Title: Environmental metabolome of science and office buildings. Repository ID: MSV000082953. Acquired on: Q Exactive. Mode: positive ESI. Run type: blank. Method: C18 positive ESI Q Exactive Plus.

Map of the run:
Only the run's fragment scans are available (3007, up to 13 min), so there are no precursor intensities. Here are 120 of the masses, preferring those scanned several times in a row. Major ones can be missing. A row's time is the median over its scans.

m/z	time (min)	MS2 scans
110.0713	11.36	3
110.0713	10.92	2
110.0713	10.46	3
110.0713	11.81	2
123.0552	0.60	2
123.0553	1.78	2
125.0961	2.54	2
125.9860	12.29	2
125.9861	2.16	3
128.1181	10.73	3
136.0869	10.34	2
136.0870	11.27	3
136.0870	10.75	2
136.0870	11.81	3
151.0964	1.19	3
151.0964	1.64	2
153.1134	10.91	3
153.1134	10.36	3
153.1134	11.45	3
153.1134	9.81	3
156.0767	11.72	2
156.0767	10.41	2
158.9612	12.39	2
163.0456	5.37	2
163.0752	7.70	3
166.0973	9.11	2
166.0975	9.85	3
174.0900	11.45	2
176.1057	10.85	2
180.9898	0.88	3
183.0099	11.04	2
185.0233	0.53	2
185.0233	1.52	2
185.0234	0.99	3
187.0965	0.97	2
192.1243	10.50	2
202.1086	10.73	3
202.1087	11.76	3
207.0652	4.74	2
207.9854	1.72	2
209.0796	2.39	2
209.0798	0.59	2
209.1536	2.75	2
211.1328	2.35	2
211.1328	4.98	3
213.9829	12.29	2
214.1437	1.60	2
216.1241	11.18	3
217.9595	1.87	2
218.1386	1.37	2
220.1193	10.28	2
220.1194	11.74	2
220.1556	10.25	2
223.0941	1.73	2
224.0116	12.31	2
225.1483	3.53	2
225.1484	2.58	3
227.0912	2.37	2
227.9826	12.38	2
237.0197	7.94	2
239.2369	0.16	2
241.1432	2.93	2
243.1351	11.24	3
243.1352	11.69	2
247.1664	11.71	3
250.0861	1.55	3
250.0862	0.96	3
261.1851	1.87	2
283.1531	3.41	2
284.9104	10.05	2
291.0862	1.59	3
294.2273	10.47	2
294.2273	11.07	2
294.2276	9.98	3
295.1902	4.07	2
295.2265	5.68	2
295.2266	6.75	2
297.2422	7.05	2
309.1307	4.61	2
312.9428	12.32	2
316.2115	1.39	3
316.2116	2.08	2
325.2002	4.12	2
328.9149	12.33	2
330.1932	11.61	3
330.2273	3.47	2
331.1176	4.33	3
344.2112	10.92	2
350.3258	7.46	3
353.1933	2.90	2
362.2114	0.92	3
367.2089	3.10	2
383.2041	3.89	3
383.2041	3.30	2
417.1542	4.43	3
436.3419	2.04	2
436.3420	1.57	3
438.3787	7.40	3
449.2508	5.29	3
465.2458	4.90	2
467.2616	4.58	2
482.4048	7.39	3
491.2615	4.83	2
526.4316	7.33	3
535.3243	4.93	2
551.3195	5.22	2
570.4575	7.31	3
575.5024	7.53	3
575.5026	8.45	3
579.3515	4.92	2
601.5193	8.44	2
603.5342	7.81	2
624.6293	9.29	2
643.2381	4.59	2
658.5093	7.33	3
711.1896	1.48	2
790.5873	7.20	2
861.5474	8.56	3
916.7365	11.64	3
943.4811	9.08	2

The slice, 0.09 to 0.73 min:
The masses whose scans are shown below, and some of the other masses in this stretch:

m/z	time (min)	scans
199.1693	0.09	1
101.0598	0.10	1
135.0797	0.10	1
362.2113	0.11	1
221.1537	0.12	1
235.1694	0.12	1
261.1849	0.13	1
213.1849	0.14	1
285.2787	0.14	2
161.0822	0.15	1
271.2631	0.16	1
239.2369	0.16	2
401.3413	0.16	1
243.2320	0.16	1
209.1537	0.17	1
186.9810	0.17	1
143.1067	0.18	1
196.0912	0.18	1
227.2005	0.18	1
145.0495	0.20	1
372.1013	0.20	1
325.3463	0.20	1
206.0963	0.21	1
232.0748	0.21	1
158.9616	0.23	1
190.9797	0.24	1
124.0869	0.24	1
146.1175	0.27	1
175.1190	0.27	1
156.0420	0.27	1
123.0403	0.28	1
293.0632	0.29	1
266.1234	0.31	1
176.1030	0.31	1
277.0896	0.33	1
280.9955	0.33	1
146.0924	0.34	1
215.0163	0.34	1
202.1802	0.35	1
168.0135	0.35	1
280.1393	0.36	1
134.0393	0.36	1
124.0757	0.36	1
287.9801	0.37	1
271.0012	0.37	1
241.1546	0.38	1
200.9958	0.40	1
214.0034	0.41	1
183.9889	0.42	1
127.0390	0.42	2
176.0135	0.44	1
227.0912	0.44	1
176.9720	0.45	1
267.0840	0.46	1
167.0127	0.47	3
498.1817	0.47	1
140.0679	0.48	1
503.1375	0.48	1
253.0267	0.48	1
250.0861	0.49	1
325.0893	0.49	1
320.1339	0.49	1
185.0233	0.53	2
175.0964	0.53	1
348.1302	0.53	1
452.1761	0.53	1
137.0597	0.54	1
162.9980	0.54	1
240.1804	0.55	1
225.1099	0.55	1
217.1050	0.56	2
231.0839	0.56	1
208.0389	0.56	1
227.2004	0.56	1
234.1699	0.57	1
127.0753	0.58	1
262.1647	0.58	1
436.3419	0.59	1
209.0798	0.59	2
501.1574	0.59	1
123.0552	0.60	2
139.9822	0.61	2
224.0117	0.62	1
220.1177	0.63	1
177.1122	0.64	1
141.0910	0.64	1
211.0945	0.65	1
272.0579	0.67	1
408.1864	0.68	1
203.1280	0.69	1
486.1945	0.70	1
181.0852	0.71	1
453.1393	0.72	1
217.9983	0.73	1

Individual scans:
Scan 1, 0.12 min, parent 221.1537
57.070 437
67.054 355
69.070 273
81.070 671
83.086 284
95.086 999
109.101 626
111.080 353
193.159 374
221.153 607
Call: Composition C14H21O2+; not identified further. (p = 1.00).
Annotated peaks:
  221.153: C14H21O2+ precursor
  193.159: C13H21O+
  111.080: C7H11O+
  109.101: C8H13+
  95.086: C7H11+
  83.086: C6H11+
  81.070: C6H9+
  69.070: C5H9+
  67.054: C5H7+
  57.070: C4H9+

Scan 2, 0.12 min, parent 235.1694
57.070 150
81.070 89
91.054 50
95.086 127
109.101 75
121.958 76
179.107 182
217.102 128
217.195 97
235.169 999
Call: Likely formula C15H22O2 ([M+H]+, ion C15H23O2+). (p = 0.94).
Candidates for C15H22O2 [M+H]+, with the chance of each:
  3,5-Ditert-butyl-4-hydroxybenzaldehyde, CC(C)(C)c1cc(C=O)cc(C(C)(C)C)c1O: 0.11
  3,5-Di-tert-butylsalicylaldehyde, CC(C)(C)c1cc(C=O)c(O)c(C(C)(C)C)c1: 0.11
  3,5-Di-tert-butylbenzoic acid, CC(C)(C)c1cc(C(=O)O)cc(C(C)(C)C)c1: 0.04
  something else: 0.74
Annotated peaks:
  235.169: C15H23O2+ precursor
  179.107: C11H15O2+
  109.101: C8H13+
  95.086: C7H11+
  91.054: C7H7+
  81.070: C6H9+
  57.070: C4H9+

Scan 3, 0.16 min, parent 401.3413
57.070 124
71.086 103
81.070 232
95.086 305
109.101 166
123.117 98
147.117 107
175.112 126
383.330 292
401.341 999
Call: Composition C27H45O2+; not identified further. (p = 1.00).
Annotated peaks:
  401.341: C27H45O2+ precursor
  383.330: C27H43O+
  175.112: C12H15O+
  147.117: C11H15+
  123.117: C9H15+
  109.101: C8H13+
  95.086: C7H11+
  81.070: C6H9+
  71.086: C5H11+
  57.070: C4H9+

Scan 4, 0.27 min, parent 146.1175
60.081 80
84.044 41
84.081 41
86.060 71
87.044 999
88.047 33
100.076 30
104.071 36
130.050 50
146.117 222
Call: Composition C7H16NO2+; not identified further. (p = 1.00).
Annotated peaks:
  146.117: C7H16NO2+ precursor
  87.044: C4H7O2+
  86.060: C4H8NO+
  84.081: C5H10N+
  84.044: C4H6NO+
  60.081: C3H10N+

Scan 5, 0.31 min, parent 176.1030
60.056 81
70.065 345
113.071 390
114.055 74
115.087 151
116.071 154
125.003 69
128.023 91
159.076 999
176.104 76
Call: Tentative: Citrulline (C6H13N3O3, [M+H]+), NC(=O)NCCCC(N)C(=O)O, or a close isomer.
Annotated peaks:
  176.104: C6H14N3O3+ precursor
  159.076: C6H11N2O3+
  116.071: C5H10NO2+
  115.087: C5H11N2O+
  114.055: C5H8NO2+
  113.071: C5H9N2O+
  70.065: C4H8N+

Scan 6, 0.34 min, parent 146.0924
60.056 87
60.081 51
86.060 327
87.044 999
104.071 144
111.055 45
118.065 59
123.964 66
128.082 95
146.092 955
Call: [M+H]+, C5H11N3O2, NC(N)=NCCCC(=O)O, 4-guanidinobutanoic acid [level 2].
Annotated peaks:
  146.092: C5H12N3O2+ precursor
  128.082: C5H10N3O+
  111.055: C5H7N2O+
  104.071: C4H10NO2+
  87.044: C4H7O2+ (piece *CCCC(=O)O)
  86.060: C4H8NO+
  60.081: C3H10N+

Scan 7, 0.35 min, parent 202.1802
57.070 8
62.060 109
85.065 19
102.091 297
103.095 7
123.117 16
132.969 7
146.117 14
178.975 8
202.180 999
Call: 4-Hydroxy-1-(2-hydroxyethyl)-2,2,6,6-tetramethylpiperidine, C11H23NO2, [M+H]+, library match (level 2). SMILES CC1(C)CC(O)CC(C)(C)N1CCO.
Annotated peaks:
  202.180: C11H24NO2+ precursor
  146.117: C7H16NO2+
  123.117: C9H15+
  102.091: C5H12NO+
  85.065: C5H9O+
  62.060: C2H8NO+

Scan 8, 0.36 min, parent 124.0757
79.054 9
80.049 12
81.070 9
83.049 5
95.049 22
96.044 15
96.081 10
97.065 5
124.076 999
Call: Composition C7H10NO+; not identified further. (p = 1.00).
Annotated peaks:
  124.076: C7H10NO+ precursor
  97.065: C6H9O+
  96.081: C6H10N+
  96.044: C5H6NO+
  95.049: C6H7O+
  83.049: C5H7O+
  81.070: C6H9+
  80.049: C5H6N+
  79.054: C6H7+

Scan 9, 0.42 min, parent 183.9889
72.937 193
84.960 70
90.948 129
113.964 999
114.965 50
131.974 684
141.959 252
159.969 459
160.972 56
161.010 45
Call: Reads as inorganic or metal-containing ion. (p = 0.80)

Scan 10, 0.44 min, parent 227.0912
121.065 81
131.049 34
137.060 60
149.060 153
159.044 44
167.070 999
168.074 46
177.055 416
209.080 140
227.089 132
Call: Likely formula C11H14O5 ([M+H]+, ion C11H15O5+). (p = 0.98).
Annotated peaks:
  227.089: C11H15O5+ precursor
  209.080: C11H13O4+
  177.055: C10H9O3+
  167.070: C9H11O3+
  159.044: C10H7O2+
  149.060: C9H9O2+
  137.060: C8H9O2+
  121.065: C8H9O+

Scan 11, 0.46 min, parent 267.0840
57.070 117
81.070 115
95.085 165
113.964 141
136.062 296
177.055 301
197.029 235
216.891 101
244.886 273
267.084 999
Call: Ion formula probably C11H16NaO6+. This ion alone may not settle the call. (p = 0.58).
Annotated peaks:
  267.084: C11H16NaO6+ precursor
  177.055: C10H9O3+
  95.085: C7H11+
  81.070: C6H9+
  57.070: C4H9+

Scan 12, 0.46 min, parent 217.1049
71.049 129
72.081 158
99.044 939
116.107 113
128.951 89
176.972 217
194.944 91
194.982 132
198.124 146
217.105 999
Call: Ion formula probably C9H14N4NaO+. A better scan would help confirm this.

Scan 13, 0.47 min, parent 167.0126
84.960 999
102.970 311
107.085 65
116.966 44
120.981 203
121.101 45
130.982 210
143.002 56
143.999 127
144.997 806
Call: Reads as inorganic or metal-containing ion. (p = 0.80)

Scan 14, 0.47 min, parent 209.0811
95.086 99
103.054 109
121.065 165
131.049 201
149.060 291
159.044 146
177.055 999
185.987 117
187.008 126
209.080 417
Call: Likely formula C11H12O4 ([M+H]+, ion C11H13O4+). (p = 0.85).
Candidates, with the chance of each:
  Genipin, COC(=O)C1=COC(O)C2C(CO)=CCC12 as [M+H-H2O]+: 0.14
  5,8-dihydroxy-4-methoxy-3,4-dihydro-2H-naphthalen-1-one, COC1CCC(=O)c2c(O)ccc(O)c21 as [M+H]+: 0.05
  something else: 0.81
Annotated peaks:
  209.080: C11H13O4+ precursor
  177.055: C10H9O3+
  159.044: C10H7O2+
  149.060: C9H9O2+
  131.049: C9H7O+
  121.065: C8H9O+
  103.054: C8H7+
  95.086: C7H11+

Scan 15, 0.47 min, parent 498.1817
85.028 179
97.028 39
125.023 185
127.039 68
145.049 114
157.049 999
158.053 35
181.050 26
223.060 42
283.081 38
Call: Level 3: related to the [M+NH4]+ ion of Orcinol gentiobioside, Cc1cc(O)cc(OC2OC(COC3OC(CO)C(O)C(O)C3O)C(O)C(O)C2O)c1, with +O2 (+31.9898 Da). (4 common, 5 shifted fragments) So [M+NH4]+ of C19H28O14. Most simply two more oxygens, position undetermined. The formula is firmer than the structure.
Annotated peaks:
  223.060: C11H11O5+
  181.050: C9H9O4+
  157.049: C7H9O4+
  145.049: C6H9O4+
  127.039: C6H7O3+
  85.028: C4H5O2+

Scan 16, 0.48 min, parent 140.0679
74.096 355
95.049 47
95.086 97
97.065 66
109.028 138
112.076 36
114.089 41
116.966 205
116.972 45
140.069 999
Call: Ion formula probably C5H11NNaO2+. The call may need more than this one scan.

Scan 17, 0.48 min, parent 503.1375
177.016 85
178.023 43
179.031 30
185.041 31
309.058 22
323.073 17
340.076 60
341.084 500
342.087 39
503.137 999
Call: Appears at about the same time as scan 15, and together they fit one molecule, C19H28O14, as [M+NH4]+ there and [M+Na]+ here. The ion is then C19H28NaO14+.
Candidates for C19H28O14 [M+Na]+, with the chance of each:
  COc1cc(O)cc(OC2OC(CO)C(O)C(O)C2O)c1OC1OC(CO)C(O)C(O)C1O (in silico): 0.11
  COc1c(OC2OC(CO)C(O)C(O)C2O)ccc(OC2OC(CO)C(O)C(O)C2O)c1O (in silico): 0.04
  COc1cc(OC2OC(CO)C(O)C(O)C2O)cc(O)c1OC1OC(CO)C(O)C(O)C1O (in silico): 0.04
  something else: 0.81
Annotated peaks:
  503.137: C19H28NaO14+ precursor
  341.084: C13H18NaO9+
  340.076: C13H17NaO9+•
  309.058: C12H14NaO8+
  185.041: C6H10NaO5+
  179.031: C7H8NaO4+
  177.016: C7H6NaO4+

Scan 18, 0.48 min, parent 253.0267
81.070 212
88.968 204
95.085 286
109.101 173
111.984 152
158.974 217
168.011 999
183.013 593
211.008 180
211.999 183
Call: No formula scored well. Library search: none.

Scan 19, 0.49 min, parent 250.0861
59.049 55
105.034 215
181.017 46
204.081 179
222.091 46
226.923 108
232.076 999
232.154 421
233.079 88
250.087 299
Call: Likely formula C16H11NO2 ([M+H]+, ion C16H12NO2+). (p = 0.93).
Annotated peaks:
  250.087: C16H12NO2+ precursor
  232.076: C16H10NO+
  222.091: C15H12NO+
  204.081: C15H10N+
  105.034: C7H5O+

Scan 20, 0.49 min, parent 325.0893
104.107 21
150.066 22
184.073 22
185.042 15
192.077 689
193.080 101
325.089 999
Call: Composition C13H18NaO8+; not identified further. This ion alone may not settle the call.

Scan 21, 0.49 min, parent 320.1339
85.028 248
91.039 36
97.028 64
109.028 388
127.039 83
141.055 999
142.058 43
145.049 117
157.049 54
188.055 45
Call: Composition C13H22NO8+; not identified further. (p = 1.00).
Annotated peaks:
  188.055: C7H10NO5+
  157.049: C7H9O4+
  145.049: C6H9O4+
  141.055: C7H9O3+
  127.039: C6H7O3+
  109.028: C6H5O2+
  97.028: C5H5O2+
  85.028: C4H5O2+

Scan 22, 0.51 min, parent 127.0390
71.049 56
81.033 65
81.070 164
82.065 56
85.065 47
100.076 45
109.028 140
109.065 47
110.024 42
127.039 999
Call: Composition C6H7O3+; not identified further.

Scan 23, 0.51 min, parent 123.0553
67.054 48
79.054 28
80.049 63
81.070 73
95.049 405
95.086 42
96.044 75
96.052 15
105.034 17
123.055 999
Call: Composition C6H7N2O+; not identified further.

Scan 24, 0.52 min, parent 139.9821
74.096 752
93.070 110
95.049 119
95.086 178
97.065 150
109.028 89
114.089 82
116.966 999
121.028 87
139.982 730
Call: Reads as inorganic or metal-containing ion. A better scan would help confirm this. (p = 0.78)

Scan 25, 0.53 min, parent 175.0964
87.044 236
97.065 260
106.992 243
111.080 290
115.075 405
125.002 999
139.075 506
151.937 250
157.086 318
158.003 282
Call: Likely formula C8H14O4 ([M+H]+, ion C8H15O4+). (p = 0.84).
Annotated peaks:
  157.086: C8H13O3+
  139.075: C8H11O2+
  115.075: C6H11O2+
  111.080: C7H11O+
  97.065: C6H9O+
  87.044: C4H7O2+

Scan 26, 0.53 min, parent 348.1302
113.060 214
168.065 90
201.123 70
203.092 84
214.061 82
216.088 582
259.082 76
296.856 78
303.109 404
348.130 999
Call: Likely formula C15H17N5O5 ([M+H]+, ion C15H18N5O5+). (p = 0.73).
Candidates for C15H17N5O5 [M+H]+, with the chance of each:
  Kinetin Riboside, OCC1OC(n2cnc3c(NCc4ccco4)ncnc32)C(O)C1O: 0.20
  something else: 0.80
Annotated peaks:
  348.130: C15H18N5O5+ precursor
  303.109: C14H15N4O4+
  259.082: C12H11N4O3+
  216.088: C10H10N5O+
  214.061: C11H8N3O2+
  168.065: C8H10NO3+
  113.060: C6H9O2+

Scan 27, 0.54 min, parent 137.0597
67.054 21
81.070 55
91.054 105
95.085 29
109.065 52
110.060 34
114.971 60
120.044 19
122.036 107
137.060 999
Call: Composition C8H9O2+; not identified further. Possibly formed in the source. (p = 1.00).
Annotated peaks:
  137.060: C8H9O2+ precursor
  122.036: C7H6O2+•
  109.065: C7H9O+
  91.054: C7H7+
  81.070: C6H9+
  67.054: C5H7+

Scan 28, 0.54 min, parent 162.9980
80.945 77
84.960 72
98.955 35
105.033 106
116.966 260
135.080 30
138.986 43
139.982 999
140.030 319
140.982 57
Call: Reads as inorganic or metal-containing ion. A better scan would help confirm this. (p = 0.78)

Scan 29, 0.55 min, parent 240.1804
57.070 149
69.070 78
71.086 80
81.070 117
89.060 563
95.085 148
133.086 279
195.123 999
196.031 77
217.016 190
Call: Likely 3,6,9,12-Tetraoxatetradecan-1-ol, CCOCCOCCOCCOCCO (C10H22O5, [M+NH4]+). A better scan would help confirm this. (p = 0.72).
Candidates for C10H22O5 [M+NH4]+, with the chance of each:
  3,6,9,12-Tetraoxatetradecan-1-ol, CCOCCOCCOCCOCCO: 0.72
  something else: 0.28
Annotated peaks:
  195.123: C8H19O5+
  95.085: C7H11+
  89.060: C4H9O2+
  81.070: C6H9+
  71.086: C5H11+
  69.070: C5H9+
  57.070: C4H9+

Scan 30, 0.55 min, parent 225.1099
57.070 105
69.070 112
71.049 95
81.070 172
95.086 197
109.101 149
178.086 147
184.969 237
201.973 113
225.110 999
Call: Likely formula C10H18O4 ([M+Na]+, ion C10H18NaO4+). A better scan would help confirm this. (p = 0.70).
Annotated peaks:
  225.110: C10H18NaO4+ precursor
  109.101: C8H13+
  95.086: C7H11+
  81.070: C6H9+
  71.049: C4H7O+
  69.070: C5H9+
  57.070: C4H9+

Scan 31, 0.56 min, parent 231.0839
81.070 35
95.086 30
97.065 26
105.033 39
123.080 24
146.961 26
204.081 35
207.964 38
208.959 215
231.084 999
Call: Ion formula probably C8H16NaO6+. This ion alone may not settle the call.

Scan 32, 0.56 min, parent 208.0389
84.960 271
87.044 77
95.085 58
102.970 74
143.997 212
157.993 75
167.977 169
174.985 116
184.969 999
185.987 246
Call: Reads as calcium adduct ion (CaC7H10N3O2+). (p = 0.66)

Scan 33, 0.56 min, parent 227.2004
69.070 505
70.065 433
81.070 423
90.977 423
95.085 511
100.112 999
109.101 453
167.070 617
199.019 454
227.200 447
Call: Small ions: 109.101 C8H13+, 95.085 C7H11+, 81.070 C6H9+, 69.070 C5H9+. No formula scored well. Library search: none.

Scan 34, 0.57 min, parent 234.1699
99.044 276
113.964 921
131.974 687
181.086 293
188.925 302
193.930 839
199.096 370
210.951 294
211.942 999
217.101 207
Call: Ion formula probably C11H24NO4+. Much of the strong signal is not assigned to this ion.

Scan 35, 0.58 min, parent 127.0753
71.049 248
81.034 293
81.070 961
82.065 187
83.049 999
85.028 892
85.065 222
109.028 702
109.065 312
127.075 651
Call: Composition C7H11O2+; not identified further. (p = 1.00).
Annotated peaks:
  127.075: C7H11O2+ precursor
  109.065: C7H9O+
  85.065: C5H9O+
  85.028: C4H5O2+
  83.049: C5H7O+
  81.070: C6H9+
  81.034: C5H5O+
  71.049: C4H7O+

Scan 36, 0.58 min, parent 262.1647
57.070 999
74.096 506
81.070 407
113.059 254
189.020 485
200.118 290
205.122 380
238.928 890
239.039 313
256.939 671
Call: Ion formula probably C12H24NO5+. (p = 0.82).
Annotated peaks:
  113.059: C6H9O2+
  81.070: C6H9+
  74.096: C4H12N+
  57.070: C4H9+

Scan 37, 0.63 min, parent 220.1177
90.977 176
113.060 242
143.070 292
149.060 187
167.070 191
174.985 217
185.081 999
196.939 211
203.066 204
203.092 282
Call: Likely formula C9H14O5 ([M+NH4]+, ion C9H18NO5+). (p = 0.99).
Candidates for C9H14O5 [M+NH4]+, with the chance of each:
  Asperochrin E, CC1OC(=O)C2CC(O)(C(C)O)OC12: 0.04
  3-hydroxy-4-(6-oxooxan-2-yl)butanoic acid, O=C(O)CC(O)CC1CCCC(=O)O1: 0.04
  Buergerinin B, CC1(O)CC(O)C2(O)CC(=O)OCC12: 0.03
  something else: 0.89
Annotated peaks:
  203.092: C9H15O5+
  185.081: C9H13O4+
  167.070: C9H11O3+
  149.060: C9H9O2+
  143.070: C7H11O3+
  113.060: C6H9O2+

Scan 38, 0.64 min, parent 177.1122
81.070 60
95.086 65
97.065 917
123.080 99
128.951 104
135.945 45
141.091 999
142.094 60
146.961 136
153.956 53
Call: Likely formula C8H16O4 ([M+H]+, ion C8H17O4+). (p = 0.96).
Candidates for C8H16O4 [M+H]+, with the chance of each:
  CC(O)C1(O)CCC(O)OC1C (in silico): 0.18
  2,3-Dihydropyrenophorolic acid, CC(O)CCC(O)CCC(=O)O: 0.04
  something else: 0.78
Annotated peaks:
  141.091: C8H13O2+
  123.080: C8H11O+
  97.065: C6H9O+
  95.086: C7H11+
  81.070: C6H9+

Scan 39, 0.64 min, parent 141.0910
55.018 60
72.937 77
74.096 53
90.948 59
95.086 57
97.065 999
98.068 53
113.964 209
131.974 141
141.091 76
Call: Comes out with scan 38, and together they fit one molecule, C8H16O4, as [M+H]+ there and [M+H-2H2O]+ here. That would make the ion C8H13O2+.
Annotated peaks:
  141.091: C8H13O2+ precursor
  97.065: C6H9O+
  95.086: C7H11+
  55.018: C3H3O+

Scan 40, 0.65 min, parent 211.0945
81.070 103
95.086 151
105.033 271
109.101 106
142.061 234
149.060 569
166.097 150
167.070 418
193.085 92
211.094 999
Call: Ion formula probably C9H16NaO4+. This ion alone may not settle the call.

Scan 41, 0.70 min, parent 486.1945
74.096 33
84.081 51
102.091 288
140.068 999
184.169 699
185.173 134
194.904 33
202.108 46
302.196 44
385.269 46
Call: Ranked ion formulas (unconfirmed): C20H33NNaO11+ 0.60. If right, neutral C20H33NO11, [M+Na]+. Under C20H33NNaO11+: peaks explained: 302.196 C15H28NO5+, 202.108 C9H16NO4+, 184.169 C11H22NO+, 140.068 C5H11NNaO2+, 102.091 C5H12NO+, 84.081 C5H10N+. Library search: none.

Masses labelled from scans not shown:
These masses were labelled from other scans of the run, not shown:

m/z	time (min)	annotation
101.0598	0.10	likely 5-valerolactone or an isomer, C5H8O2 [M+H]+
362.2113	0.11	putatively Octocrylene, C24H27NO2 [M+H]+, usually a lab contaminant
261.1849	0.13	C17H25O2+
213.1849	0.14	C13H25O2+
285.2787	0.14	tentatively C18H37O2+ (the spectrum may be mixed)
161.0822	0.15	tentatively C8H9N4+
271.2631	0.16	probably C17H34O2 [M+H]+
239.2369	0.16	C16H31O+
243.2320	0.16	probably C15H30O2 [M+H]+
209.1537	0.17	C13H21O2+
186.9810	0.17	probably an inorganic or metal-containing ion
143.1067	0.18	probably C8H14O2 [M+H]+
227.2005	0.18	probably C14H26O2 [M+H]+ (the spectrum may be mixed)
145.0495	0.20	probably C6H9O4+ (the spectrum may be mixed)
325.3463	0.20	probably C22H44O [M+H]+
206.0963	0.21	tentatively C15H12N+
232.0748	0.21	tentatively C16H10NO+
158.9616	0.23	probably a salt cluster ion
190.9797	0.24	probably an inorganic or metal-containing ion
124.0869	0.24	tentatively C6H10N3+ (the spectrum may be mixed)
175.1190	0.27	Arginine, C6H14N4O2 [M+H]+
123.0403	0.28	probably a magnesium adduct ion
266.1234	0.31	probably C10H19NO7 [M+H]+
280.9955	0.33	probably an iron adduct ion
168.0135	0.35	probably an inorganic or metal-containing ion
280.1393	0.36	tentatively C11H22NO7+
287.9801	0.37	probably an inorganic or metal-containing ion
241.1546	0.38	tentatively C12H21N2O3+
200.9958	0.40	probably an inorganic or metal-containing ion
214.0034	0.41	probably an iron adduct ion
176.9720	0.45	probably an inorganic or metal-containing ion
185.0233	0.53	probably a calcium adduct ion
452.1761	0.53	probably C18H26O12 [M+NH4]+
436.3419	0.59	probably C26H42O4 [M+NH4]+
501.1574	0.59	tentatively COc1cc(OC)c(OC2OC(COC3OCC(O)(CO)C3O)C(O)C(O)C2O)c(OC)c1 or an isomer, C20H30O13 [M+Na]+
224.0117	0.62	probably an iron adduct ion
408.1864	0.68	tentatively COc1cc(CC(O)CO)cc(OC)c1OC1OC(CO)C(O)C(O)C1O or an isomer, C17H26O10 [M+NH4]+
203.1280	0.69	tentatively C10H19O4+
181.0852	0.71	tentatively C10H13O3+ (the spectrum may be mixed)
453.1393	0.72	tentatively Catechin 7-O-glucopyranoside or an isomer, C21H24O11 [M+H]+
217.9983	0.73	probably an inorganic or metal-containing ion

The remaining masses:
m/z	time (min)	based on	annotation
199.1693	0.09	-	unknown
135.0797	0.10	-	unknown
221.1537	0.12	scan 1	C14H21O2+
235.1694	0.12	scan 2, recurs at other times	probably C15H22O2 [M+H]+ (perhaps background, or a peak's tail)
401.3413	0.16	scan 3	C27H45O2+
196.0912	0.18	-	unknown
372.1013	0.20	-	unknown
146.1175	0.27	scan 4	C7H16NO2+
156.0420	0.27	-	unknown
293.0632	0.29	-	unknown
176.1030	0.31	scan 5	tentatively Citrulline or an isomer, C6H13N3O3 [M+H]+
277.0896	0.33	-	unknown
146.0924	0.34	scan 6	putatively 4-guanidinobutanoic acid, C5H11N3O2 [M+H]+
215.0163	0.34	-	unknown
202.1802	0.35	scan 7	putatively 4-Hydroxy-1-(2-hydroxyethyl)-2,2,6,6-tetramethylpiperidine, C11H23NO2 [M+H]+, usually a lab contaminant
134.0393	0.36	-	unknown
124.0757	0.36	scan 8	C7H10NO+
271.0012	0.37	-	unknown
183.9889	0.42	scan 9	probably an inorganic or metal-containing ion
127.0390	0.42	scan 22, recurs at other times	probably C6H7O3+ (perhaps background, or a peak's tail)
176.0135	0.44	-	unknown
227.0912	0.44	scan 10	probably C11H14O5 [M+H]+
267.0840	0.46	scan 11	tentatively C11H16NaO6+
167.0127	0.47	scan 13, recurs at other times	probably an inorganic or metal-containing ion (perhaps background, or a peak's tail)
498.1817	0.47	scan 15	probably C19H28O14 [M+NH4]+
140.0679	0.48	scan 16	tentatively C5H11NNaO2+
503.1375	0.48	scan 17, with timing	probably [M+Na]+ of the molecule that gives 498.1817 (C19H28O14)
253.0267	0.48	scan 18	unknown
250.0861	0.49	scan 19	probably C16H11NO2 [M+H]+
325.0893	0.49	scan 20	probably C13H18NaO8+
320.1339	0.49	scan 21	C13H22NO8+
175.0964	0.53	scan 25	probably C8H14O4 [M+H]+
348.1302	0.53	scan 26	probably C15H17N5O5 [M+H]+
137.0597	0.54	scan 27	C8H9O2+
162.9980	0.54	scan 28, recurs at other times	probably an inorganic or metal-containing ion (perhaps background, or a peak's tail)
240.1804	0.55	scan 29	likely 3,6,9,12-Tetraoxatetradecan-1-ol, C10H22O5 [M+NH4]+, usually a lab contaminant
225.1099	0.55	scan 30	probably C10H18O4 [M+Na]+
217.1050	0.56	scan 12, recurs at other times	tentatively C9H14N4NaO+ (perhaps background, or a peak's tail)
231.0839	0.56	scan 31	tentatively C8H16NaO6+
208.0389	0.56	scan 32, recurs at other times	probably a calcium adduct ion (perhaps background, or a peak's tail)
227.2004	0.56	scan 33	unknown
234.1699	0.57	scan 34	tentatively C11H24NO4+ (the spectrum may be mixed)
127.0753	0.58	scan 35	C7H11O2+
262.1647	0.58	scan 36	tentatively C12H24NO5+
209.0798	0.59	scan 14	probably C11H12O4 [M+H]+
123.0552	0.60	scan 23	probably C6H7N2O+
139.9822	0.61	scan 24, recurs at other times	probably an inorganic or metal-containing ion (perhaps background, or a peak's tail)
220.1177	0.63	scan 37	probably C9H14O5 [M+NH4]+
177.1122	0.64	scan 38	probably C8H16O4 [M+H]+
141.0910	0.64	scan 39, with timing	probably [M+H-2H2O]+ of the molecule that gives 177.1122 (C8H16O4)
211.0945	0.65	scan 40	tentatively C9H16NaO4+
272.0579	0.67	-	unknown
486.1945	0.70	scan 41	unknown

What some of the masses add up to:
- At 0.47 min, 2 masses probably come from one molecule, C19H28O14: 498.1817 [M+NH4]+ and 503.1375 [M+Na]+.
- At 0.64 min, 2 masses probably come from one molecule, C8H16O4: 177.1122 [M+H]+ and 141.0910 [M+H-2H2O]+.